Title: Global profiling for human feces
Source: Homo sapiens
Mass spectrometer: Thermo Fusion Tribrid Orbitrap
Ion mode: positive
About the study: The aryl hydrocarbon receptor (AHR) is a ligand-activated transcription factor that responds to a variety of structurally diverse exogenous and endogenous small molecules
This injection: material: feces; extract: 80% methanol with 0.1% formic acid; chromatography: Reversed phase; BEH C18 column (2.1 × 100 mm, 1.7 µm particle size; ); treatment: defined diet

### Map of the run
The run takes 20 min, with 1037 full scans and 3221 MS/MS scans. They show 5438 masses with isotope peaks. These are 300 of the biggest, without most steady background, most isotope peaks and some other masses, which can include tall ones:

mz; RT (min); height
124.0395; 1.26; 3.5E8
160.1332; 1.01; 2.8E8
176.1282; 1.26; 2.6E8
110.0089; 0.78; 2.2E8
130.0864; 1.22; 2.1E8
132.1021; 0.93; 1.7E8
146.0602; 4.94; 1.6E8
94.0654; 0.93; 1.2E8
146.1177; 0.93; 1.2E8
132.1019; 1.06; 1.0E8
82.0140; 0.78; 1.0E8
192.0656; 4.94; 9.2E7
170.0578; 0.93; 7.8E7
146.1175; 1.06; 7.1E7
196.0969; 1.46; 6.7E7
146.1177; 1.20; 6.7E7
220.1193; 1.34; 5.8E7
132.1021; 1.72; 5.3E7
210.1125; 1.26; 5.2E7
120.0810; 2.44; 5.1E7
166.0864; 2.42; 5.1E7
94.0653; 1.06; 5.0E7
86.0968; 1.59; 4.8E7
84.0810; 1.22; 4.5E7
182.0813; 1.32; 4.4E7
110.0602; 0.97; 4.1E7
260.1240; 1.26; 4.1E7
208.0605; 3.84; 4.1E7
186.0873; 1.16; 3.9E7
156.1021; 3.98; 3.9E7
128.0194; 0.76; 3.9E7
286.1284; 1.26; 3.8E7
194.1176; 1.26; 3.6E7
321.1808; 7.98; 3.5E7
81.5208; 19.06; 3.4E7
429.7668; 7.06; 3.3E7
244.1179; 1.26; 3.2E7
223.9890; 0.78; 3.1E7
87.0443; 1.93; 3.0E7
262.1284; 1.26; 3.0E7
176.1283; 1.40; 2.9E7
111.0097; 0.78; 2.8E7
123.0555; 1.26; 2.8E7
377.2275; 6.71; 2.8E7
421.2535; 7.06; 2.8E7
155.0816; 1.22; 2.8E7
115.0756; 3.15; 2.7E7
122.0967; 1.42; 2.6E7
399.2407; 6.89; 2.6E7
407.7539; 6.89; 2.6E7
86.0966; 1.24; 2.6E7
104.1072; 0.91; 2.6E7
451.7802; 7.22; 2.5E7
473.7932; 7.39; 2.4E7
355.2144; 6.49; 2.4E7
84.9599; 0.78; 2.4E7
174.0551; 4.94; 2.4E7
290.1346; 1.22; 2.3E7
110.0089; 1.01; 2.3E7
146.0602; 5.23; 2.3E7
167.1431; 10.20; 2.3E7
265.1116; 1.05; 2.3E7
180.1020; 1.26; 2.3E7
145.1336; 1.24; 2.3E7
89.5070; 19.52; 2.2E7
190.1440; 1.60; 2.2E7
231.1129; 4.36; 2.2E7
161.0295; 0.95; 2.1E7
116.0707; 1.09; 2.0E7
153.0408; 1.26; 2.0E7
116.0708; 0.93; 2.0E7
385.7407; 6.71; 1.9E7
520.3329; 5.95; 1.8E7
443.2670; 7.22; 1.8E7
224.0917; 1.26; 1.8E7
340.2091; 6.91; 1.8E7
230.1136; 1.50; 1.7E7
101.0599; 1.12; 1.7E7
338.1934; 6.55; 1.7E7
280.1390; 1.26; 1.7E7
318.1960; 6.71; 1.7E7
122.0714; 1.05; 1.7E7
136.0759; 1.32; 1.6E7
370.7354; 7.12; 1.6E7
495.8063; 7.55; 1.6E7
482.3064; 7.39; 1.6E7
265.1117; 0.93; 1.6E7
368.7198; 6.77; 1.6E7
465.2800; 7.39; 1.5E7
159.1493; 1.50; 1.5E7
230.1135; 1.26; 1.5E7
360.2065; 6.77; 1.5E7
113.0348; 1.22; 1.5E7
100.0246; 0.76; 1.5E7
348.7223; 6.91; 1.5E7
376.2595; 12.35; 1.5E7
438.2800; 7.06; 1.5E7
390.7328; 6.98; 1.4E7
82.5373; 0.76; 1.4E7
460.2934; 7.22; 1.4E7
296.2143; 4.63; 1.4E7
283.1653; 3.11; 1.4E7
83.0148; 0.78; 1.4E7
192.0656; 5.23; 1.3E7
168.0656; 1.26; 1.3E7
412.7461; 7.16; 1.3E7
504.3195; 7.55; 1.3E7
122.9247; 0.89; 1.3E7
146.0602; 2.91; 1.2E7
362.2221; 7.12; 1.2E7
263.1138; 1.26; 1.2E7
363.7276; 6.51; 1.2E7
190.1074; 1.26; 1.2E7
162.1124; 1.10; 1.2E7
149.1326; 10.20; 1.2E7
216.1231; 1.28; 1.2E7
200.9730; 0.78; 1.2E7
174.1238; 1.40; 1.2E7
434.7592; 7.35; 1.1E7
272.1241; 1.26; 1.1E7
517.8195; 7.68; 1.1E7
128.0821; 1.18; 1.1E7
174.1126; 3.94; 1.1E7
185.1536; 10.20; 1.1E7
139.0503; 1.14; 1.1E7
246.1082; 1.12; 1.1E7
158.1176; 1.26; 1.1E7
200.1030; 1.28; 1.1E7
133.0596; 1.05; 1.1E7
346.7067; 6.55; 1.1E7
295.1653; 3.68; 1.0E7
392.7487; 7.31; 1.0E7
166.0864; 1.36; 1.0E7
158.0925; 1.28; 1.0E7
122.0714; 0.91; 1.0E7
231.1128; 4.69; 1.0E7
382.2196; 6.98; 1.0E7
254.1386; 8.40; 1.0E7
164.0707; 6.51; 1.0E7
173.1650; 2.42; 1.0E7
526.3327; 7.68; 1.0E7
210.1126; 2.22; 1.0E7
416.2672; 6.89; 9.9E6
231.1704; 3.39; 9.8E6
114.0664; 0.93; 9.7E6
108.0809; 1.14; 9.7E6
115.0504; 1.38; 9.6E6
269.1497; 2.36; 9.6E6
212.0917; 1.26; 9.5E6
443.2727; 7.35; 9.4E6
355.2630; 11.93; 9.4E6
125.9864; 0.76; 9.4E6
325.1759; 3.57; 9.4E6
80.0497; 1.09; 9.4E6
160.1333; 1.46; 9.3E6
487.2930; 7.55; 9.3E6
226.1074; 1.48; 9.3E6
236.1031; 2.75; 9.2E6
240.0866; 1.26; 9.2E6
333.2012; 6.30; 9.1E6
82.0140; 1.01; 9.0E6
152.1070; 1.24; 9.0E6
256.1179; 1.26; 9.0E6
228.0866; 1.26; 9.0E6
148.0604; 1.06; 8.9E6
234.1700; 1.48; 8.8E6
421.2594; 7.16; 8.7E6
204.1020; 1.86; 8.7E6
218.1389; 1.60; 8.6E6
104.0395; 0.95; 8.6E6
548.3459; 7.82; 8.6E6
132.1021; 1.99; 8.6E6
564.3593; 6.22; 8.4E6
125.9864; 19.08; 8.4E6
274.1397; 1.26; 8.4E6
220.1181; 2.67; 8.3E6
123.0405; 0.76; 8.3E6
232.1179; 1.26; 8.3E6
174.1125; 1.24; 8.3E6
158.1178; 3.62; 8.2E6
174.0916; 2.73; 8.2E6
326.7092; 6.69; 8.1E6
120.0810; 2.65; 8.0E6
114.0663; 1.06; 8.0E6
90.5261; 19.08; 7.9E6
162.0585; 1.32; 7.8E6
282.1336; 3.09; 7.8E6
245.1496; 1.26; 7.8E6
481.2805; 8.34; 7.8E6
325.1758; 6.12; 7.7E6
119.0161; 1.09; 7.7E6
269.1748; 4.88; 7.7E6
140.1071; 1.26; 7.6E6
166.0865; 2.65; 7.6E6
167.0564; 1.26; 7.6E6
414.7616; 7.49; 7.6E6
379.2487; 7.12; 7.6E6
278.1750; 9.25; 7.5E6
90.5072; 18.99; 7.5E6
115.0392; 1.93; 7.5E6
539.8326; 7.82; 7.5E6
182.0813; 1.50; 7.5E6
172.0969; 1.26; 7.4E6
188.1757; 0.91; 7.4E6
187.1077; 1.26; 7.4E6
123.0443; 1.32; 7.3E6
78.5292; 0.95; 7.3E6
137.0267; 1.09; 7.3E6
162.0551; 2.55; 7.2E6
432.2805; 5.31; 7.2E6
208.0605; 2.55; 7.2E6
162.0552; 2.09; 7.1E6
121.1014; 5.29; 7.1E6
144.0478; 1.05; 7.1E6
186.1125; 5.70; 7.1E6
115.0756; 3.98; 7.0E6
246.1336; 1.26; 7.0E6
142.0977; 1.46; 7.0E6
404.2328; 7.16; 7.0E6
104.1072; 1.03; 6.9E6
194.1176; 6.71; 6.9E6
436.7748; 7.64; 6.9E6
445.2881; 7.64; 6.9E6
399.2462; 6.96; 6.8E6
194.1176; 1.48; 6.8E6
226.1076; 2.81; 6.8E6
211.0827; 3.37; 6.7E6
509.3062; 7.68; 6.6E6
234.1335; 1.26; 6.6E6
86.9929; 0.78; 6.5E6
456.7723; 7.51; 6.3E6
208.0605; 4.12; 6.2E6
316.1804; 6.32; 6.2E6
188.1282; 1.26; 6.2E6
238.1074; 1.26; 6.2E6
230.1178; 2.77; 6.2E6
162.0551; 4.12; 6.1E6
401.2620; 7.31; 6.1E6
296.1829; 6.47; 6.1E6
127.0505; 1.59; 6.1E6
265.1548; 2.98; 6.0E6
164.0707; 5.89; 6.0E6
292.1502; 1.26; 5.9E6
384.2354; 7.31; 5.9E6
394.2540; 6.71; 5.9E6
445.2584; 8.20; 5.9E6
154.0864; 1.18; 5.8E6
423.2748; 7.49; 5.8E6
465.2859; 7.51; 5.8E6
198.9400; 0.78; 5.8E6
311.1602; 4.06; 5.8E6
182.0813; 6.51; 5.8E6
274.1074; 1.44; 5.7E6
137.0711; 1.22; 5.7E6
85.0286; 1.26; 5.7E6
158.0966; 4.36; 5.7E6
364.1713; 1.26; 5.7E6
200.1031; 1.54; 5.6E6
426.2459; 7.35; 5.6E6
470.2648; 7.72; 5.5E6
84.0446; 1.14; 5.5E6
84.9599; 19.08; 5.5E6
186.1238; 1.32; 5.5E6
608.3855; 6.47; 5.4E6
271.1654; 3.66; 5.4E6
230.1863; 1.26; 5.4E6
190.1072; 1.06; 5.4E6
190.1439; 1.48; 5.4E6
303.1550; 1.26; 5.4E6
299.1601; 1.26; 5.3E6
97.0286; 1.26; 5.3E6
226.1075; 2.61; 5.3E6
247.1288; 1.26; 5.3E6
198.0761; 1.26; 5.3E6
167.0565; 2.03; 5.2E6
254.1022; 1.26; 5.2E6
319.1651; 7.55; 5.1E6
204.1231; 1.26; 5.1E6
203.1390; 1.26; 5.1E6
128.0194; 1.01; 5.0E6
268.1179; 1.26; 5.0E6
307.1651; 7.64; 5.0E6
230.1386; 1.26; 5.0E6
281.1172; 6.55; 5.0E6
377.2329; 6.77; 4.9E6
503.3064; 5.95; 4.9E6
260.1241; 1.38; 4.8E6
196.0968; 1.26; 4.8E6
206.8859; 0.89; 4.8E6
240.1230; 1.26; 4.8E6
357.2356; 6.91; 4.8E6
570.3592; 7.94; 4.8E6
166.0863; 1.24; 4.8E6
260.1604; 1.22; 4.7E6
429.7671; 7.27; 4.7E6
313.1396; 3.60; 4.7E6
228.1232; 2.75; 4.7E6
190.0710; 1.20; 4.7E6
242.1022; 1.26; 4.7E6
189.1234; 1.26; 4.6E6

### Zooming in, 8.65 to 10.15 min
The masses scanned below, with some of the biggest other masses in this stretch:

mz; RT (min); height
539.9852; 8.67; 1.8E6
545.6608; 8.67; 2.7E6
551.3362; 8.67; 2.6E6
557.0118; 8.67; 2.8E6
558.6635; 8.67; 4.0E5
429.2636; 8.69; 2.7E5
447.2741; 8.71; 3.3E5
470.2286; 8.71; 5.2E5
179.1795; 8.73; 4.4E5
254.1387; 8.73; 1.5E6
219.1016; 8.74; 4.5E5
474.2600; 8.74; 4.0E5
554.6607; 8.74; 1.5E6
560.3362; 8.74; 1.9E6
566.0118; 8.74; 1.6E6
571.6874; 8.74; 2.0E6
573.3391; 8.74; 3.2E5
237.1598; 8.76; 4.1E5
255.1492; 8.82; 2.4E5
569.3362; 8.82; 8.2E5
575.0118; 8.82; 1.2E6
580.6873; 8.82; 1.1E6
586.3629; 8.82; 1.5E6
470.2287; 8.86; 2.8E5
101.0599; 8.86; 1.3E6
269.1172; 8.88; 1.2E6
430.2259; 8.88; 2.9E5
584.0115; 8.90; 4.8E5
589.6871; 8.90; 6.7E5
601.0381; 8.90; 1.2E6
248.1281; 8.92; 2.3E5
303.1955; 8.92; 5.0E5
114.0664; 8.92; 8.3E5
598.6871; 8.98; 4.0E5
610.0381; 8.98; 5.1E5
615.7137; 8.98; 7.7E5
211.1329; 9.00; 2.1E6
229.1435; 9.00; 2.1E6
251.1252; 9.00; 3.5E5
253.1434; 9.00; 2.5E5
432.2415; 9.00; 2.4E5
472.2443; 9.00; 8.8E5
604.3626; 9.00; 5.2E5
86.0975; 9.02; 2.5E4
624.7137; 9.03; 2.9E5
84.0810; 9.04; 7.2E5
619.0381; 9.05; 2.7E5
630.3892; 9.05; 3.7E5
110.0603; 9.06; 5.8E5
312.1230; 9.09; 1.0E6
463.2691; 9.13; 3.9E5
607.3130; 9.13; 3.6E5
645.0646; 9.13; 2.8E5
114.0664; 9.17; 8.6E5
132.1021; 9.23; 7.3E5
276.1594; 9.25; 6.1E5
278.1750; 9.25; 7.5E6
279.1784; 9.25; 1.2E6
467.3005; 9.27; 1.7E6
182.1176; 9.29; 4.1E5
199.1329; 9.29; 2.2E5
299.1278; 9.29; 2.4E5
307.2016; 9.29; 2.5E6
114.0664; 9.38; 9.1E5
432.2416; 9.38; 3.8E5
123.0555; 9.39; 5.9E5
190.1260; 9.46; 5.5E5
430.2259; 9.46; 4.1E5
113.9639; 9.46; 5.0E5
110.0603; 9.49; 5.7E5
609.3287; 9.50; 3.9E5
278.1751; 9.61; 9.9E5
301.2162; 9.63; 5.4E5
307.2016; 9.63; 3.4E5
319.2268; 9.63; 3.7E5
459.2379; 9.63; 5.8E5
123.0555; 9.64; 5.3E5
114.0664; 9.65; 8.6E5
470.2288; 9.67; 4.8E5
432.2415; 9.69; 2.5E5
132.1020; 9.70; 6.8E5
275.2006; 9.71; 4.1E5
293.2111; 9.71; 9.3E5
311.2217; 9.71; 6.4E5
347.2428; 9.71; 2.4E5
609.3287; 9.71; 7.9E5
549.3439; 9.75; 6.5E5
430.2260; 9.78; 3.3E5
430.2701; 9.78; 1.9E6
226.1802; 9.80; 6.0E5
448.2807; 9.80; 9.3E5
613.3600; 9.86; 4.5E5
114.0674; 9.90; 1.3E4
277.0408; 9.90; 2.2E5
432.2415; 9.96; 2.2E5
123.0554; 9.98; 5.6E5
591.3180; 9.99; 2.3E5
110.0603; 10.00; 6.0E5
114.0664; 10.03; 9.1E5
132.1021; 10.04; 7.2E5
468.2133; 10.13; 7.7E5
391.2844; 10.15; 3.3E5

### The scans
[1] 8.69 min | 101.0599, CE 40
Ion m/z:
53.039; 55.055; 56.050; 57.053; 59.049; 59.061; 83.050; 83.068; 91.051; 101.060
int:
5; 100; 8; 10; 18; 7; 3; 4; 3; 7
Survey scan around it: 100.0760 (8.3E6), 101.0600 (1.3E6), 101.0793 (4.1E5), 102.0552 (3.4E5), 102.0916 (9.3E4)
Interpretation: Ion C5H9O2+, likely [M+H]+ of C5H8O2; structure open. (p = 0.99).
Candidates for C5H8O2 [M+H]+, with the chance of each:
  5-valerolactone, O=C1CCCCO1 (0.44)
  Gamma-Valerolactone, CC1CCC(=O)O1 (0.05)
  other (0.51)
Fragment ions:
  101.060 C5H9O2+ precursor
  59.049 C3H7O+
  55.055 C4H7+
  53.039 C4H5+

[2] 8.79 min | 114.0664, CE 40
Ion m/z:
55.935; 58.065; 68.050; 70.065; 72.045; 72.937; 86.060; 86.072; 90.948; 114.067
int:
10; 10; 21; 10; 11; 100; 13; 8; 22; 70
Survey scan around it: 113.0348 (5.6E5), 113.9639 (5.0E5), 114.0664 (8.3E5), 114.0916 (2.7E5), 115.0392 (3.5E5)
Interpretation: Ion formula probably C4H8N3O+. The spectrum may be mixed.

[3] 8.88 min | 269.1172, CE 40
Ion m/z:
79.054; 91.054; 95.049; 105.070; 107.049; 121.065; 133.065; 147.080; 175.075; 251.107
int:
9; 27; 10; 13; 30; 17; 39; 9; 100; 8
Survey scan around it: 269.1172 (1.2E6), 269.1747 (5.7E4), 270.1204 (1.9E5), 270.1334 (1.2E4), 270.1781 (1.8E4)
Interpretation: The ion is C17H17O3+. (p = 1.00).
Fragment ions:
  251.107 C17H15O2+
  175.075 C11H11O2+
  147.080 C10H11O+
  133.065 C9H9O+
  121.065 C8H9O+
  107.049 C7H7O+
  105.070 C8H9+
  95.049 C6H7O+
  91.054 C7H7+
  79.054 C6H7+

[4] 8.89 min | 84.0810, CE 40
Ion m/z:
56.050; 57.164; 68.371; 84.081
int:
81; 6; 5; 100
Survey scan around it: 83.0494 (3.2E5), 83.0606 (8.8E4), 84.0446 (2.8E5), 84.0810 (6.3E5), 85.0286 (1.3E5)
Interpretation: The ion is C5H10N+. This scan alone may not settle the call. (p = 0.98).
Candidates for C5H9N [M+H]+, with the chance of each:
  Pentanenitrile, CCCCC#N (0.13)
  other (0.87)
Fragment ions:
  84.081 C5H10N+ precursor
  56.050 C3H6N+

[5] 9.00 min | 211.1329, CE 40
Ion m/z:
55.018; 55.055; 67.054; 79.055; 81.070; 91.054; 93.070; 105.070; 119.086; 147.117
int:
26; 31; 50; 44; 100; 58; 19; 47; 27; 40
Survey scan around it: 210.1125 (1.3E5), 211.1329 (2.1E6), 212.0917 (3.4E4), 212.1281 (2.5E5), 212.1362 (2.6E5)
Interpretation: The ion is C12H19O3+. (p = 1.00).
Fragment ions:
  147.117 C11H15+
  119.086 C9H11+
  105.070 C8H9+
  93.070 C7H9+
  91.054 C7H7+
  81.070 C6H9+
  79.055 C6H7+
  67.054 C5H7+
  55.055 C4H7+
  55.018 C3H3O+

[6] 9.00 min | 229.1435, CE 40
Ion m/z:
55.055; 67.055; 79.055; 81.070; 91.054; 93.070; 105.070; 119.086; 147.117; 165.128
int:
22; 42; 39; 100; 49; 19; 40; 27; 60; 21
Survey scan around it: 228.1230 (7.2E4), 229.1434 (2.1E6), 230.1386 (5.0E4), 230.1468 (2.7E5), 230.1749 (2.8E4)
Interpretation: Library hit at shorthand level: FA 12:2;O2 | C12H20O4 | [M+H]+. Class: fatty acid.
Fragment ions:
  165.128 C11H17O+
  147.117 C11H15+
  119.086 C9H11+
  105.070 C8H9+
  93.070 C7H9+
  91.054 C7H7+
  81.070 C6H9+
  79.055 C6H7+
  67.055 C5H7+
  55.055 C4H7+

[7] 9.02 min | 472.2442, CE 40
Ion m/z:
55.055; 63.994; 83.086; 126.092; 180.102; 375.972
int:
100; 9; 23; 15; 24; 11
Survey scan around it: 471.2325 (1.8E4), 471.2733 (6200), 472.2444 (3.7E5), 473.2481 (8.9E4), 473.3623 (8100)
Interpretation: Ranked ion formulas (unconfirmed): C21H40NNaO7P+ 0.33; C25H34N3O6+ 0.12. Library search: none.

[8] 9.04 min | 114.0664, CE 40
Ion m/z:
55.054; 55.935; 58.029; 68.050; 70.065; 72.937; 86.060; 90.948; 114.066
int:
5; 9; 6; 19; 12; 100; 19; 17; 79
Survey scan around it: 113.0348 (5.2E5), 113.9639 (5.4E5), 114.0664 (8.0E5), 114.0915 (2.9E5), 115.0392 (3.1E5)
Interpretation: Ion formula probably C4H8N3O+. The spectrum may be mixed.

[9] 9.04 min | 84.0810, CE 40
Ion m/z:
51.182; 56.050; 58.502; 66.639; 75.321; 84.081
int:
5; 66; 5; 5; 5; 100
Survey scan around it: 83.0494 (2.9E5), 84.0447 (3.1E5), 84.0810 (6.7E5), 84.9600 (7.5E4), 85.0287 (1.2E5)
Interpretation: The ion is C5H10N+. This scan alone may not settle the call. (p = 0.98).
Candidates for C5H11NO [M+H-H2O]+, with the chance of each:
  Prolinol, OCC1CCCN1 (0.16)
  other (0.84)
Fragment ions:
  84.081 C5H10N+ precursor
  56.050 C3H6N+

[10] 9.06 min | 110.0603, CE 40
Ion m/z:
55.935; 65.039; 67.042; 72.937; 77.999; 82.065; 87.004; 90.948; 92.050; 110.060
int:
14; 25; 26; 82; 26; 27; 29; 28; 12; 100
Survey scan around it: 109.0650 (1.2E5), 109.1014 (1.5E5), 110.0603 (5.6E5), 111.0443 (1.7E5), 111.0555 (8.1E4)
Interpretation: Ion formula probably C6H8NO+.

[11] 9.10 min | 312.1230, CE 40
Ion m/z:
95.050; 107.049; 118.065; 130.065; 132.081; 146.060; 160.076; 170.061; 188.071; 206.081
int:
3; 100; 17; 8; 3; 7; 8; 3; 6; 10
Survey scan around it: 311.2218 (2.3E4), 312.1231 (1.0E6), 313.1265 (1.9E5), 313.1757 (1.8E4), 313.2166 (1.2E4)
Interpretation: The ion is C18H18NO4+. (p = 1.00). Likely class: Indoles and derivatives.
Fragment ions:
  206.081 C11H12NO3+
  188.071 C11H10NO2+
  160.076 C10H10NO+
  146.060 C9H8NO+
  130.065 C9H8N+
  118.065 C8H8N+
  107.049 C7H7O+

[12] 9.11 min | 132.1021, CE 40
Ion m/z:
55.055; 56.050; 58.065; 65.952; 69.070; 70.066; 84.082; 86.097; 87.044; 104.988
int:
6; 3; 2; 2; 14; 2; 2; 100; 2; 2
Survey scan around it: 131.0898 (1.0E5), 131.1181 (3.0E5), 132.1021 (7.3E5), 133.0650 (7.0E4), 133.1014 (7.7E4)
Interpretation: [M+H]+ of C6H13NO2; a weak lead is Isoleucine, CCC(C)C(N)C(=O)O or something close to it. (p = 0.52). Likely class: Carboxylic acids and derivatives.
Candidates for C6H13NO2 [M+H]+, with the chance of each:
  Isoleucine, CCC(C)C(N)C(=O)O (0.26)
  Leucine, CC(C)CC(N)C(=O)O (0.09)
  Norleucine, CCCCC(N)C(=O)O (0.03)
  other (0.62)
Fragment ions:
  86.097 C5H12N+
  69.070 C5H9+
  55.055 C4H7+

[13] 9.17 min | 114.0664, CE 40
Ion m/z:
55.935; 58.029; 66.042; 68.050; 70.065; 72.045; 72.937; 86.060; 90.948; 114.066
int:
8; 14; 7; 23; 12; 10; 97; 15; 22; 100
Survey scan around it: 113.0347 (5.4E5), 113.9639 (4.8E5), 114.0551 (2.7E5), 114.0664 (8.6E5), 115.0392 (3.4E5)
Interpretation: Ion formula probably C4H8N3O+. The spectrum may be mixed.

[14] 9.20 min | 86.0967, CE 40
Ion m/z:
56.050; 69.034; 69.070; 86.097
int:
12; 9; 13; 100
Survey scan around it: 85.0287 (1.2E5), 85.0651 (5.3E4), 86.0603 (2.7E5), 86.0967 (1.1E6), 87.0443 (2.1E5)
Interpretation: Ion C5H12N+, likely [M+H]+ of C5H11N; structure open. (p = 0.87).
Candidates for C5H11N [M+H]+, with the chance of each:
  Piperidine, C1CCNCC1 (0.29)
  Cyclopentylamine, NC1CCCC1 (0.05)
  other (0.66)
Fragment ions:
  86.097 C5H12N+ precursor
  69.070 C5H9+
  56.050 C3H6N+

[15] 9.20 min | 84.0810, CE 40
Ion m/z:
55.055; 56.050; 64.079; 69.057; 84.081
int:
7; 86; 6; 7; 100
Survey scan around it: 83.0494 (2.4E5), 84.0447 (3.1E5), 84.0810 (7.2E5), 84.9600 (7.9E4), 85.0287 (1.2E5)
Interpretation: The ion is C5H10N+. (p = 1.00).
Fragment ions:
  84.081 C5H10N+ precursor
  56.050 C3H6N+
  55.055 C4H7+

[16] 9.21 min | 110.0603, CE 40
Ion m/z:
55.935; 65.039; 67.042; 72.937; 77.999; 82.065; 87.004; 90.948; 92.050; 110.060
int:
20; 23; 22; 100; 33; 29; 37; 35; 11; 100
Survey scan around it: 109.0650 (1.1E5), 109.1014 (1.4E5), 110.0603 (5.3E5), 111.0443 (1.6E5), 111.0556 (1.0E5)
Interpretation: Ion formula probably C6H8NO+. Much of the strong signal is not assigned to this ion.

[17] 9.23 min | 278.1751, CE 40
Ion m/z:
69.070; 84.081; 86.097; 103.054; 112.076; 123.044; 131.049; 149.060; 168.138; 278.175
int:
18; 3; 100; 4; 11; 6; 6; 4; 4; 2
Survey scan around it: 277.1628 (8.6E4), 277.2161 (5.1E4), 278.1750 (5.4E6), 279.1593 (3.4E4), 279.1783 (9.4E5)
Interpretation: Likely O=C(CCCCc1ccc(O)c(O)c1)N1CCCCC1 (C16H23NO3, [M+H]+). (p = 0.78). Likely class: Piperidines.
Candidates for C16H23NO3 [M+H]+, with the chance of each:
  O=C(CCCCc1ccc(O)c(O)c1)N1CCCCC1 (0.78)
  other (0.22)
Fragment ions:
  278.175 C16H24NO3+ precursor
  149.060 C9H9O2+
  131.049 C9H7O+
  123.044 C7H7O2+ from *Cc1ccc(O)c(O)c1
  112.076 C6H10NO+ from *C(=O)N1CCCCC1
  86.097 C5H12N+ from *N1CCCCC1
  69.070 C5H9+

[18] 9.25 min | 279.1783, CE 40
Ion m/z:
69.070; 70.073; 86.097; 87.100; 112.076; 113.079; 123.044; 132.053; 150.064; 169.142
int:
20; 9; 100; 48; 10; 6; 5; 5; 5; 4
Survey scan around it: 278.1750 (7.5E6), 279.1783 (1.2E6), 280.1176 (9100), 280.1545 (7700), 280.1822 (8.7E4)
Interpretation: Tentatively O=C(CCCCc1ccc(O)c(O)c1)N1CCCCC1 (C16H23NO3, [M+H]+). (p = 0.70) Likely class: Piperidines. The selected precursor is its M+1 isotope peak.

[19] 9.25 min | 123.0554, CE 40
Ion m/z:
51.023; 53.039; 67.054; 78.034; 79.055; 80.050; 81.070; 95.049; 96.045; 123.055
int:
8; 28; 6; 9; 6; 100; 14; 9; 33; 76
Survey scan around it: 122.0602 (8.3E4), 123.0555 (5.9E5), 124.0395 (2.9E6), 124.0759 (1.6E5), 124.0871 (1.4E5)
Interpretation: Likely Nicotinamide, NC(=O)c1cccnc1 or a close isomer (C6H6N2O, [M+H]+). (p = 0.78). Likely class: Pyridines and derivatives.
Candidates for C6H6N2O [M+H]+, with the chance of each:
  Nicotinamide, NC(=O)c1cccnc1 (0.46)
  other (0.54)
Fragment ions:
  123.055 C6H7N2O+ precursor
  96.045 C5H6NO+
  80.050 C5H6N+
  78.034 C5H4N+
  67.054 C5H7+
  53.039 C4H5+
  51.023 C4H3+

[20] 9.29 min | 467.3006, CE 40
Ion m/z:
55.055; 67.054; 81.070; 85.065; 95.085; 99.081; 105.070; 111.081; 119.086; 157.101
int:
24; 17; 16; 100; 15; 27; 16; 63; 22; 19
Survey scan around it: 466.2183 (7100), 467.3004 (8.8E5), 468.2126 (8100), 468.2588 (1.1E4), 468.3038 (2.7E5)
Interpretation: Ion formula probably C26H43O7+. (p = 0.52).
Fragment ions:
  157.101 C12H13+
  119.086 C9H11+
  111.081 C7H11O+
  105.070 C8H9+
  99.081 C6H11O+
  95.085 C7H11+
  85.065 C5H9O+
  81.070 C6H9+
  67.054 C5H7+
  55.055 C4H7+

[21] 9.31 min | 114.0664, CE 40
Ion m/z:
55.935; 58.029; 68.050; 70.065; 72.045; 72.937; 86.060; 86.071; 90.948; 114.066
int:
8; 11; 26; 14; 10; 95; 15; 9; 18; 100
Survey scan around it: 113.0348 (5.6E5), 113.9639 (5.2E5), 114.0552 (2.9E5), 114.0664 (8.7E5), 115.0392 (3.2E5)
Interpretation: Ion formula probably C4H8N3O+. The spectrum may be mixed.

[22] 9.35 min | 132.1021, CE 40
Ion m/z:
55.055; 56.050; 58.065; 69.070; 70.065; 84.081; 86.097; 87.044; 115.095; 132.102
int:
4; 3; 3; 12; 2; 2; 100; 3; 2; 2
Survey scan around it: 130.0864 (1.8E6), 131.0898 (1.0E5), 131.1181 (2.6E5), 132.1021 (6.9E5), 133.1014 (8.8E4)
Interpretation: [M+H]+ of C6H13NO2; a weak lead is Isoleucine, CCC(C)C(N)C(=O)O or something close to it. (p = 0.50). Likely class: Carboxylic acids and derivatives.
Candidates for C6H13NO2 [M+H]+, with the chance of each:
  Isoleucine, CCC(C)C(N)C(=O)O (0.36)
  other (0.64)
Fragment ions:
  132.102 C6H14NO2+ precursor
  86.097 C5H12N+
  69.070 C5H9+
  55.055 C4H7+

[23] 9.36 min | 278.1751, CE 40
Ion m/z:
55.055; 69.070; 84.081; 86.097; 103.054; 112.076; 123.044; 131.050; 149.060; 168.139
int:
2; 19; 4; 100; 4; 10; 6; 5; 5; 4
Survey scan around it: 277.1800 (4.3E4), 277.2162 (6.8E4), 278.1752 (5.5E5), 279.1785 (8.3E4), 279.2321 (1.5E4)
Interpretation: Likely O=C(CCCCc1ccc(O)c(O)c1)N1CCCCC1 (C16H23NO3, [M+H]+). (p = 0.78). Likely class: Piperidines.
Candidates for C16H23NO3 [M+H]+, with the chance of each:
  O=C(CCCCc1ccc(O)c(O)c1)N1CCCCC1 (0.78)
  other (0.22)
Fragment ions:
  168.139 C10H18NO+ from *CCCCC(=O)N1CCCCC1
  149.060 C9H9O2+
  131.050 C9H7O+
  123.044 C7H7O2+ from *Cc1ccc(O)c(O)c1
  112.076 C6H10NO+ from *C(=O)N1CCCCC1
  86.097 C5H12N+ from *N1CCCCC1
  69.070 C5H9+

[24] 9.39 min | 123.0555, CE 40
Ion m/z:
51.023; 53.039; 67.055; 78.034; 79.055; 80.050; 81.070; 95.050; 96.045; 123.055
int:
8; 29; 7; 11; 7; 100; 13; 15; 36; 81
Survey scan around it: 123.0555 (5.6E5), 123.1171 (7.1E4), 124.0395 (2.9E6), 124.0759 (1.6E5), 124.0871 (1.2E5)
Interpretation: Likely Nicotinamide, NC(=O)c1cccnc1 or a close isomer (C6H6N2O, [M+H]+). (p = 0.78). Likely class: Pyridines and derivatives.
Candidates for C6H6N2O [M+H]+, with the chance of each:
  Nicotinamide, NC(=O)c1cccnc1 (0.46)
  other (0.54)
Fragment ions:
  123.055 C6H7N2O+ precursor
  96.045 C5H6NO+
  80.050 C5H6N+
  78.034 C5H4N+
  67.055 C5H7+
  53.039 C4H5+
  51.023 C4H3+

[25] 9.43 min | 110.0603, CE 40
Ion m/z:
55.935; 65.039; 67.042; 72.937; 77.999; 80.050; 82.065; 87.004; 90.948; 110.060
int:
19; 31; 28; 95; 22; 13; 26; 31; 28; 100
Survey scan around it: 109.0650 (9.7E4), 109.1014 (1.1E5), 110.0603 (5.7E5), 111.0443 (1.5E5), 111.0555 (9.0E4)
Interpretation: Ion formula probably C6H8NO+. Much of the strong signal is not assigned to this ion.

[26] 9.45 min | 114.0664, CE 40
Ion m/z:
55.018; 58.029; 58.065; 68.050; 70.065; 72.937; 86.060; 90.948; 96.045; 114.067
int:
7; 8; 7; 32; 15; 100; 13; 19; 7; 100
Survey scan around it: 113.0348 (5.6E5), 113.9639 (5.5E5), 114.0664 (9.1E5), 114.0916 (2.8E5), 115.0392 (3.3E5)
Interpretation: Ion formula probably C4H8N3O+. The spectrum may be mixed.

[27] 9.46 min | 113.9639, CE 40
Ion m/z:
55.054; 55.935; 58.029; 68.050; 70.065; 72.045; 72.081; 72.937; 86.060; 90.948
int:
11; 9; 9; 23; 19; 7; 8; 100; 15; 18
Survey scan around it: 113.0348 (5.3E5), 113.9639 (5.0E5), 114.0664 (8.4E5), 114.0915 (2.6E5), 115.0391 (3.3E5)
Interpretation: No formula scored well. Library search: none. The spectrum may be mixed.

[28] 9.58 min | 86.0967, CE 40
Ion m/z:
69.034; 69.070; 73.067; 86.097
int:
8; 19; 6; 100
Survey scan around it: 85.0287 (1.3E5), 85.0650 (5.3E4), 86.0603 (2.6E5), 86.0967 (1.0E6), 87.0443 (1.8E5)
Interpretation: The ion is C5H12N+. This scan alone may not settle the call. (p = 0.95).
Fragment ions:
  86.097 C5H12N+ precursor
  69.070 C5H9+

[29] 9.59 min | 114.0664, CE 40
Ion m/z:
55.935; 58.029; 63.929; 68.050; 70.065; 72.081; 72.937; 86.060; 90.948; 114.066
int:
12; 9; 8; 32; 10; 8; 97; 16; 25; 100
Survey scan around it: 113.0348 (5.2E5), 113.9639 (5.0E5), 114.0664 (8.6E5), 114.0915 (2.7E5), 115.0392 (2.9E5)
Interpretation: Ion formula probably C4H8N3O+. The spectrum may be mixed.

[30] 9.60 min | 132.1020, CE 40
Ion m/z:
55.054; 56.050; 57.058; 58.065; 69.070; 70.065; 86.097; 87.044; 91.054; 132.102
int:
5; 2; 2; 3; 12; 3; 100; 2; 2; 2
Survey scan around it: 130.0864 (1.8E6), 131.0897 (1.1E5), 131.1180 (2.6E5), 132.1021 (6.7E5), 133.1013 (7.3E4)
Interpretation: [M+H]+ of C6H13NO2; a weak lead is Isoleucine, CCC(C)C(N)C(=O)O or something close to it. (p = 0.52). Likely class: Carboxylic acids and derivatives.
Candidates for C6H13NO2 [M+H]+, with the chance of each:
  Isoleucine, CCC(C)C(N)C(=O)O (0.26)
  Leucine, CC(C)CC(N)C(=O)O (0.09)
  Norleucine, CCCCC(N)C(=O)O (0.03)
  other (0.62)
Fragment ions:
  132.102 C6H14NO2+ precursor
  86.097 C5H12N+
  69.070 C5H9+
  55.054 C4H7+

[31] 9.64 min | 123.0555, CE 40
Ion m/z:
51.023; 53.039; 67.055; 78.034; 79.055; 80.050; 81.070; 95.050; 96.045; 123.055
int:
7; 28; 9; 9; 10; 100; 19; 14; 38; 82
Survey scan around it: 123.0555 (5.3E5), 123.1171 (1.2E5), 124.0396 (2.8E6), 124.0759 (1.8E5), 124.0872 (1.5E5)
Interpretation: Likely Nicotinamide, NC(=O)c1cccnc1 or a close isomer (C6H6N2O, [M+H]+). (p = 0.77). Likely class: Pyridines and derivatives.
Candidates for C6H6N2O [M+H]+, with the chance of each:
  Nicotinamide, NC(=O)c1cccnc1 (0.45)
  other (0.55)
Fragment ions:
  123.055 C6H7N2O+ precursor
  96.045 C5H6NO+
  80.050 C5H6N+
  78.034 C5H4N+
  67.055 C5H7+
  53.039 C4H5+
  51.023 C4H3+

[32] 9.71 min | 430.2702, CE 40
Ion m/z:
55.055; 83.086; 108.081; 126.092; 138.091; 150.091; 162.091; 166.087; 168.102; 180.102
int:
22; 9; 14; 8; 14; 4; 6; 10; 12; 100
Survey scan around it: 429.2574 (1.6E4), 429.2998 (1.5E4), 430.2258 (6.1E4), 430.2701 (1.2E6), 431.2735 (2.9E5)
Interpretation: Ion C24H36N3O4+, likely [M+H]+ of C24H35N3O4; structure open. (p = 0.70).
Fragment ions:
  180.102 C10H14NO2+
  168.102 C9H14NO2+
  166.087 C9H12NO2+
  162.091 C10H12NO+
  150.091 C9H12NO+
  138.091 C8H12NO+
  126.092 C7H12NO+
  108.081 C7H10N+
  83.086 C6H11+
  55.055 C4H7+

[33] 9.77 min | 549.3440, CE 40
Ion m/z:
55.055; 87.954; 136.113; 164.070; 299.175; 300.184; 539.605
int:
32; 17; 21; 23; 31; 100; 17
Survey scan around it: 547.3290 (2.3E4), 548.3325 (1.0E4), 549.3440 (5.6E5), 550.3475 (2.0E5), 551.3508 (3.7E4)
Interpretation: No formula scored well. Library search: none.

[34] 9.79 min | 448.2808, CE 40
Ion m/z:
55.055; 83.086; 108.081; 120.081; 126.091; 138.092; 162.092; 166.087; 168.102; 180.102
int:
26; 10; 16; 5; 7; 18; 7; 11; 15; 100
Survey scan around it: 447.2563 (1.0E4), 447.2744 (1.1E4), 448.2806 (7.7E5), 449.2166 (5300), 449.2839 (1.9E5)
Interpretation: Ion formula probably C24H38N3O5+. (p = 0.61).
Fragment ions:
  180.102 C10H14NO2+
  168.102 C9H14NO2+
  166.087 C9H12NO2+
  162.092 C10H12NO+
  138.092 C8H12NO+
  126.091 C7H12NO+
  120.081 C8H10N+
  108.081 C7H10N+
  83.086 C6H11+
  55.055 C4H7+

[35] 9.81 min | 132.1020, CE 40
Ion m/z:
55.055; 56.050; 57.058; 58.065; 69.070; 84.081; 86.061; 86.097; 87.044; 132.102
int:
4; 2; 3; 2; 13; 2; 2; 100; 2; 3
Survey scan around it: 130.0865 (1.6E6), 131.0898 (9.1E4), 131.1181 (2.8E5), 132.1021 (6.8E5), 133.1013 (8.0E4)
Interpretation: [M+H]+ of C6H13NO2; a weak lead is Isoleucine, CCC(C)C(N)C(=O)O or something close to it. (p = 0.52). Likely class: Carboxylic acids and derivatives.
Candidates for C6H13NO2 [M+H]+, with the chance of each:
  Isoleucine, CCC(C)C(N)C(=O)O (0.26)
  Leucine, CC(C)CC(N)C(=O)O (0.09)
  Norleucine, CCCCC(N)C(=O)O (0.03)
  other (0.62)
Fragment ions:
  132.102 C6H14NO2+ precursor
  86.097 C5H12N+
  69.070 C5H9+
  55.055 C4H7+

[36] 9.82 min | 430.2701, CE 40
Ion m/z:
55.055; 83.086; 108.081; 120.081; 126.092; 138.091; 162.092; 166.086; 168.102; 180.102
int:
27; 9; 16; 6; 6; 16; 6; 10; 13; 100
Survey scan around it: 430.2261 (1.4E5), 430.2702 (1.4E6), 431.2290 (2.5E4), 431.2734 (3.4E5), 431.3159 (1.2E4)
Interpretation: Ion C24H36N3O4+, likely [M+H]+ of C24H35N3O4; structure open. (p = 0.70).
Fragment ions:
  180.102 C10H14NO2+
  168.102 C9H14NO2+
  166.086 C9H12NO2+
  162.092 C10H12NO+
  138.091 C8H12NO+
  126.092 C7H12NO+
  120.081 C8H10N+
  108.081 C7H10N+
  83.086 C6H11+
  55.055 C4H7+

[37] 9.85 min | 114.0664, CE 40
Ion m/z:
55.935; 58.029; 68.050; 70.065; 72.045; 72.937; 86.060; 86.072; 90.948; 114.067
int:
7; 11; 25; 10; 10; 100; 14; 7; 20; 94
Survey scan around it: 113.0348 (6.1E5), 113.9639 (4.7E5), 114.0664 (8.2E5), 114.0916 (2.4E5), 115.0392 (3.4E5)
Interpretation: Ion formula probably C4H8N3O+. The spectrum may be mixed.

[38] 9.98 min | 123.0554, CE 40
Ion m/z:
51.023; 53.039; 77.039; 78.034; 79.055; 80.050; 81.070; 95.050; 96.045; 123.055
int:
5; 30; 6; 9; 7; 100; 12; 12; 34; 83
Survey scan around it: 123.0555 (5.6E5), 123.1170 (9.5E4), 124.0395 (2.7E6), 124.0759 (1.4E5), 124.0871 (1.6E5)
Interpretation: Likely Nicotinamide, NC(=O)c1cccnc1 or a close isomer (C6H6N2O, [M+H]+). (p = 0.77). Likely class: Pyridines and derivatives.
Candidates for C6H6N2O [M+H]+, with the chance of each:
  Nicotinamide, NC(=O)c1cccnc1 (0.46)
  other (0.54)
Fragment ions:
  123.055 C6H7N2O+ precursor
  96.045 C5H6NO+
  80.050 C5H6N+
  78.034 C5H4N+
  53.039 C4H5+
  51.023 C4H3+

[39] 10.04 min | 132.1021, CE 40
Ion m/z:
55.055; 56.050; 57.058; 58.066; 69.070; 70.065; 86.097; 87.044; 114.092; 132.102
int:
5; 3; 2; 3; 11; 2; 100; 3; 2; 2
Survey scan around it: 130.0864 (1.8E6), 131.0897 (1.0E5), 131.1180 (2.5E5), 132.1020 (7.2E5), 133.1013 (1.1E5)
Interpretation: [M+H]+ of C6H13NO2; a weak lead is Isoleucine, CCC(C)C(N)C(=O)O or something close to it. (p = 0.52). Likely class: Carboxylic acids and derivatives.
Candidates for C6H13NO2 [M+H]+, with the chance of each:
  Isoleucine, CCC(C)C(N)C(=O)O (0.26)
  Leucine, CC(C)CC(N)C(=O)O (0.09)
  Norleucine, CCCCC(N)C(=O)O (0.03)
  other (0.62)
Fragment ions:
  132.102 C6H14NO2+ precursor
  86.097 C5H12N+
  69.070 C5H9+
  55.055 C4H7+

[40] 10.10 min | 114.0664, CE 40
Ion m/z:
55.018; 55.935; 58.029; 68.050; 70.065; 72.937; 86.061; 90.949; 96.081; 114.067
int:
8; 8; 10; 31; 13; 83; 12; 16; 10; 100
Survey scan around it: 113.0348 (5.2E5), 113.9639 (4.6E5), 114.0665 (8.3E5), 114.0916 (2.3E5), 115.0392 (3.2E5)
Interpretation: Ion formula probably C4H8N3O+. The spectrum may be mixed.

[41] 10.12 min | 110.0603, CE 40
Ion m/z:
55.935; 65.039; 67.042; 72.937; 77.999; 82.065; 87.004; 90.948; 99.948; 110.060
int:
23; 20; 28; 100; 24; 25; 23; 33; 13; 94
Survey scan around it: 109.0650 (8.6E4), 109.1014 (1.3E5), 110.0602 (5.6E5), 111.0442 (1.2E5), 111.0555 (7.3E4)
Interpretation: Ion formula probably C6H8NO+. Much of the strong signal is not assigned to this ion.

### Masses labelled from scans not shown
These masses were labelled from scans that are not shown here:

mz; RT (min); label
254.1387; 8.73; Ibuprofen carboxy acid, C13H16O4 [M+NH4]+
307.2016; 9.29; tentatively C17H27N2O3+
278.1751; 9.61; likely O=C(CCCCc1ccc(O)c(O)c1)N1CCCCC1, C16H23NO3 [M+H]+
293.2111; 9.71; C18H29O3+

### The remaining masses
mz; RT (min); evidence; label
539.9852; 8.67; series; likely an ethoxylated polymer, one of a series 44.026 Da apart in neutral mass
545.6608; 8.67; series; likely an ethoxylated polymer, one of a series 44.026 Da apart in neutral mass
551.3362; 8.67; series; likely an ethoxylated polymer, one of a series 44.026 Da apart in neutral mass
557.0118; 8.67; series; likely an ethoxylated polymer, one of a series 44.026 Da apart in neutral mass
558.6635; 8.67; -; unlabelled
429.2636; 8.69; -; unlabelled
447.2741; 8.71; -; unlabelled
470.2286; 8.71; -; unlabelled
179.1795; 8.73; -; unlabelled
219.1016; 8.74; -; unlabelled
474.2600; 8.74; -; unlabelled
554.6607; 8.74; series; likely an ethoxylated polymer, one of a series 44.026 Da apart in neutral mass
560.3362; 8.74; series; likely an ethoxylated polymer, one of a series 44.026 Da apart in neutral mass
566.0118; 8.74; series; likely an ethoxylated polymer, one of a series 44.026 Da apart in neutral mass
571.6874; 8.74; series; likely an ethoxylated polymer, one of a series 44.026 Da apart in neutral mass
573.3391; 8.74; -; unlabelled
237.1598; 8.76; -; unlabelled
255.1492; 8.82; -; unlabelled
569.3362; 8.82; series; likely an ethoxylated polymer, one of a series 44.026 Da apart in neutral mass
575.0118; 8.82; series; likely an ethoxylated polymer, one of a series 44.026 Da apart in neutral mass
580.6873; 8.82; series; likely an ethoxylated polymer, one of a series 44.026 Da apart in neutral mass
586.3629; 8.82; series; likely an ethoxylated polymer, one of a series 44.026 Da apart in neutral mass
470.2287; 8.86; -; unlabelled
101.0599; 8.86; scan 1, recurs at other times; probably C5H8O2 [M+H]+ (perhaps background, or a peak's tail)
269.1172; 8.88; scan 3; C17H17O3+
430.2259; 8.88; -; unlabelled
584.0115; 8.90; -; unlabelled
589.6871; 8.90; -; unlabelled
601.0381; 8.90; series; likely an ethoxylated polymer, one of a series 44.026 Da apart in neutral mass
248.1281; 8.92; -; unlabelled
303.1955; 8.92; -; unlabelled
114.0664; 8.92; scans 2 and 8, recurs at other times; tentatively C4H8N3O+ (the spectrum may be mixed) (perhaps background, or a peak's tail)
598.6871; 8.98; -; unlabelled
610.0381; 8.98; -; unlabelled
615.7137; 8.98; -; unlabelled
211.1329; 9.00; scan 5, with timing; probably [M+H-H2O]+ of the molecule that gives 229.1435 (putatively FA 12:2;O2)
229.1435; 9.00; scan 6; putatively FA 12:2;O2, C12H20O4 [M+H]+
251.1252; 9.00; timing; probably [M+Na]+ of the molecule that gives 229.1435 (putatively FA 12:2;O2)
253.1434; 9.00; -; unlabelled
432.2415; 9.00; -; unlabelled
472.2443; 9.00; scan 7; unlabelled
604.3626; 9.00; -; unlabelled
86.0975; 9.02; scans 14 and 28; probably C5H11N [M+H]+
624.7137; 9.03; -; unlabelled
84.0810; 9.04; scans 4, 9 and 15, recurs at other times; probably C5H10N+ (perhaps background, or a peak's tail)
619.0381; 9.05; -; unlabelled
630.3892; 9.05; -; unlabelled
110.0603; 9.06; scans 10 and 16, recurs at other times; tentatively C6H8NO+ (perhaps background, or a peak's tail)
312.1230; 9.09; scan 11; C18H18NO4+
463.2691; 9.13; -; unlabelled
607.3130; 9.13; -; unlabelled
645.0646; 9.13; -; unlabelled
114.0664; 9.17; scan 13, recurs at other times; tentatively C4H8N3O+ (the spectrum may be mixed) (perhaps background, or a peak's tail)
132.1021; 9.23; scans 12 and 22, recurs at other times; tentatively Isoleucine or an isomer, C6H13NO2 [M+H]+ (perhaps background, or a peak's tail)
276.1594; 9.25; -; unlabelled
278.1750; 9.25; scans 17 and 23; likely O=C(CCCCc1ccc(O)c(O)c1)N1CCCCC1, C16H23NO3 [M+H]+
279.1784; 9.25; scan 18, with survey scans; probably an isotope peak of 278.1750
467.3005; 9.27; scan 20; tentatively C26H43O7+
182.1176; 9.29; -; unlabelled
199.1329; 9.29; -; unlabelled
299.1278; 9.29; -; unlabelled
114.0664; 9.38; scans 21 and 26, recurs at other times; tentatively C4H8N3O+ (the spectrum may be mixed) (perhaps background, or a peak's tail)
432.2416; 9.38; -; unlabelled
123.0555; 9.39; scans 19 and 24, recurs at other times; likely Nicotinamide or an isomer, C6H6N2O [M+H]+ (perhaps background, or a peak's tail)
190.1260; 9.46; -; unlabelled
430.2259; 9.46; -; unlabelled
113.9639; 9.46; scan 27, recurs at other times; unlabelled (perhaps background, or a peak's tail)
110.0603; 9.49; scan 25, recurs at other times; tentatively C6H8NO+ (the spectrum may be mixed) (perhaps background, or a peak's tail)
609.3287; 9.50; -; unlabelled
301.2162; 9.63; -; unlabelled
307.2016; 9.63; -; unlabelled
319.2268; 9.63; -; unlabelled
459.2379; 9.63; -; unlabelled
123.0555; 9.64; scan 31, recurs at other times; likely Nicotinamide or an isomer, C6H6N2O [M+H]+ (perhaps background, or a peak's tail)
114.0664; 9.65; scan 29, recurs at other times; tentatively C4H8N3O+ (the spectrum may be mixed) (perhaps background, or a peak's tail)
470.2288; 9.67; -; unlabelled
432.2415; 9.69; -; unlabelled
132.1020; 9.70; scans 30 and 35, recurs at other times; tentatively Isoleucine or an isomer, C6H13NO2 [M+H]+ (perhaps background, or a peak's tail)
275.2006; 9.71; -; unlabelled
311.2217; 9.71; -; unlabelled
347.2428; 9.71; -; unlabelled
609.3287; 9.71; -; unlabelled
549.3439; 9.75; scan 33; unlabelled
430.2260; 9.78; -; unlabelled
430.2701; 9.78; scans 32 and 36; probably C24H35N3O4 [M+H]+
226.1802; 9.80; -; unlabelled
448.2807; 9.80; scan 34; tentatively C24H38N3O5+
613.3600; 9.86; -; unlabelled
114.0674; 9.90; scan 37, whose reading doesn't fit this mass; unlabelled
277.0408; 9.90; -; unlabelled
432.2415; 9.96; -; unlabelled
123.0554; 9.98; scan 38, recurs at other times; likely Nicotinamide or an isomer, C6H6N2O [M+H]+ (perhaps background, or a peak's tail)
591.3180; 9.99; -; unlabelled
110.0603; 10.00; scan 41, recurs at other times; tentatively C6H8NO+ (the spectrum may be mixed) (perhaps background, or a peak's tail)
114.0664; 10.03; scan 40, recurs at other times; tentatively C4H8N3O+ (the spectrum may be mixed) (perhaps background, or a peak's tail)
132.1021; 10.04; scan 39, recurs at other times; tentatively Isoleucine or an isomer, C6H13NO2 [M+H]+ (perhaps background, or a peak's tail)
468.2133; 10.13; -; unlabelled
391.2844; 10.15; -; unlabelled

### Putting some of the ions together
- At 9.00 min, 3 masses probably come from one molecule, putatively FA 12:2;O2 (C12H20O4): 229.1435 [M+H]+, 251.1252 [M+Na]+ and 211.1329 [M+H-H2O]+.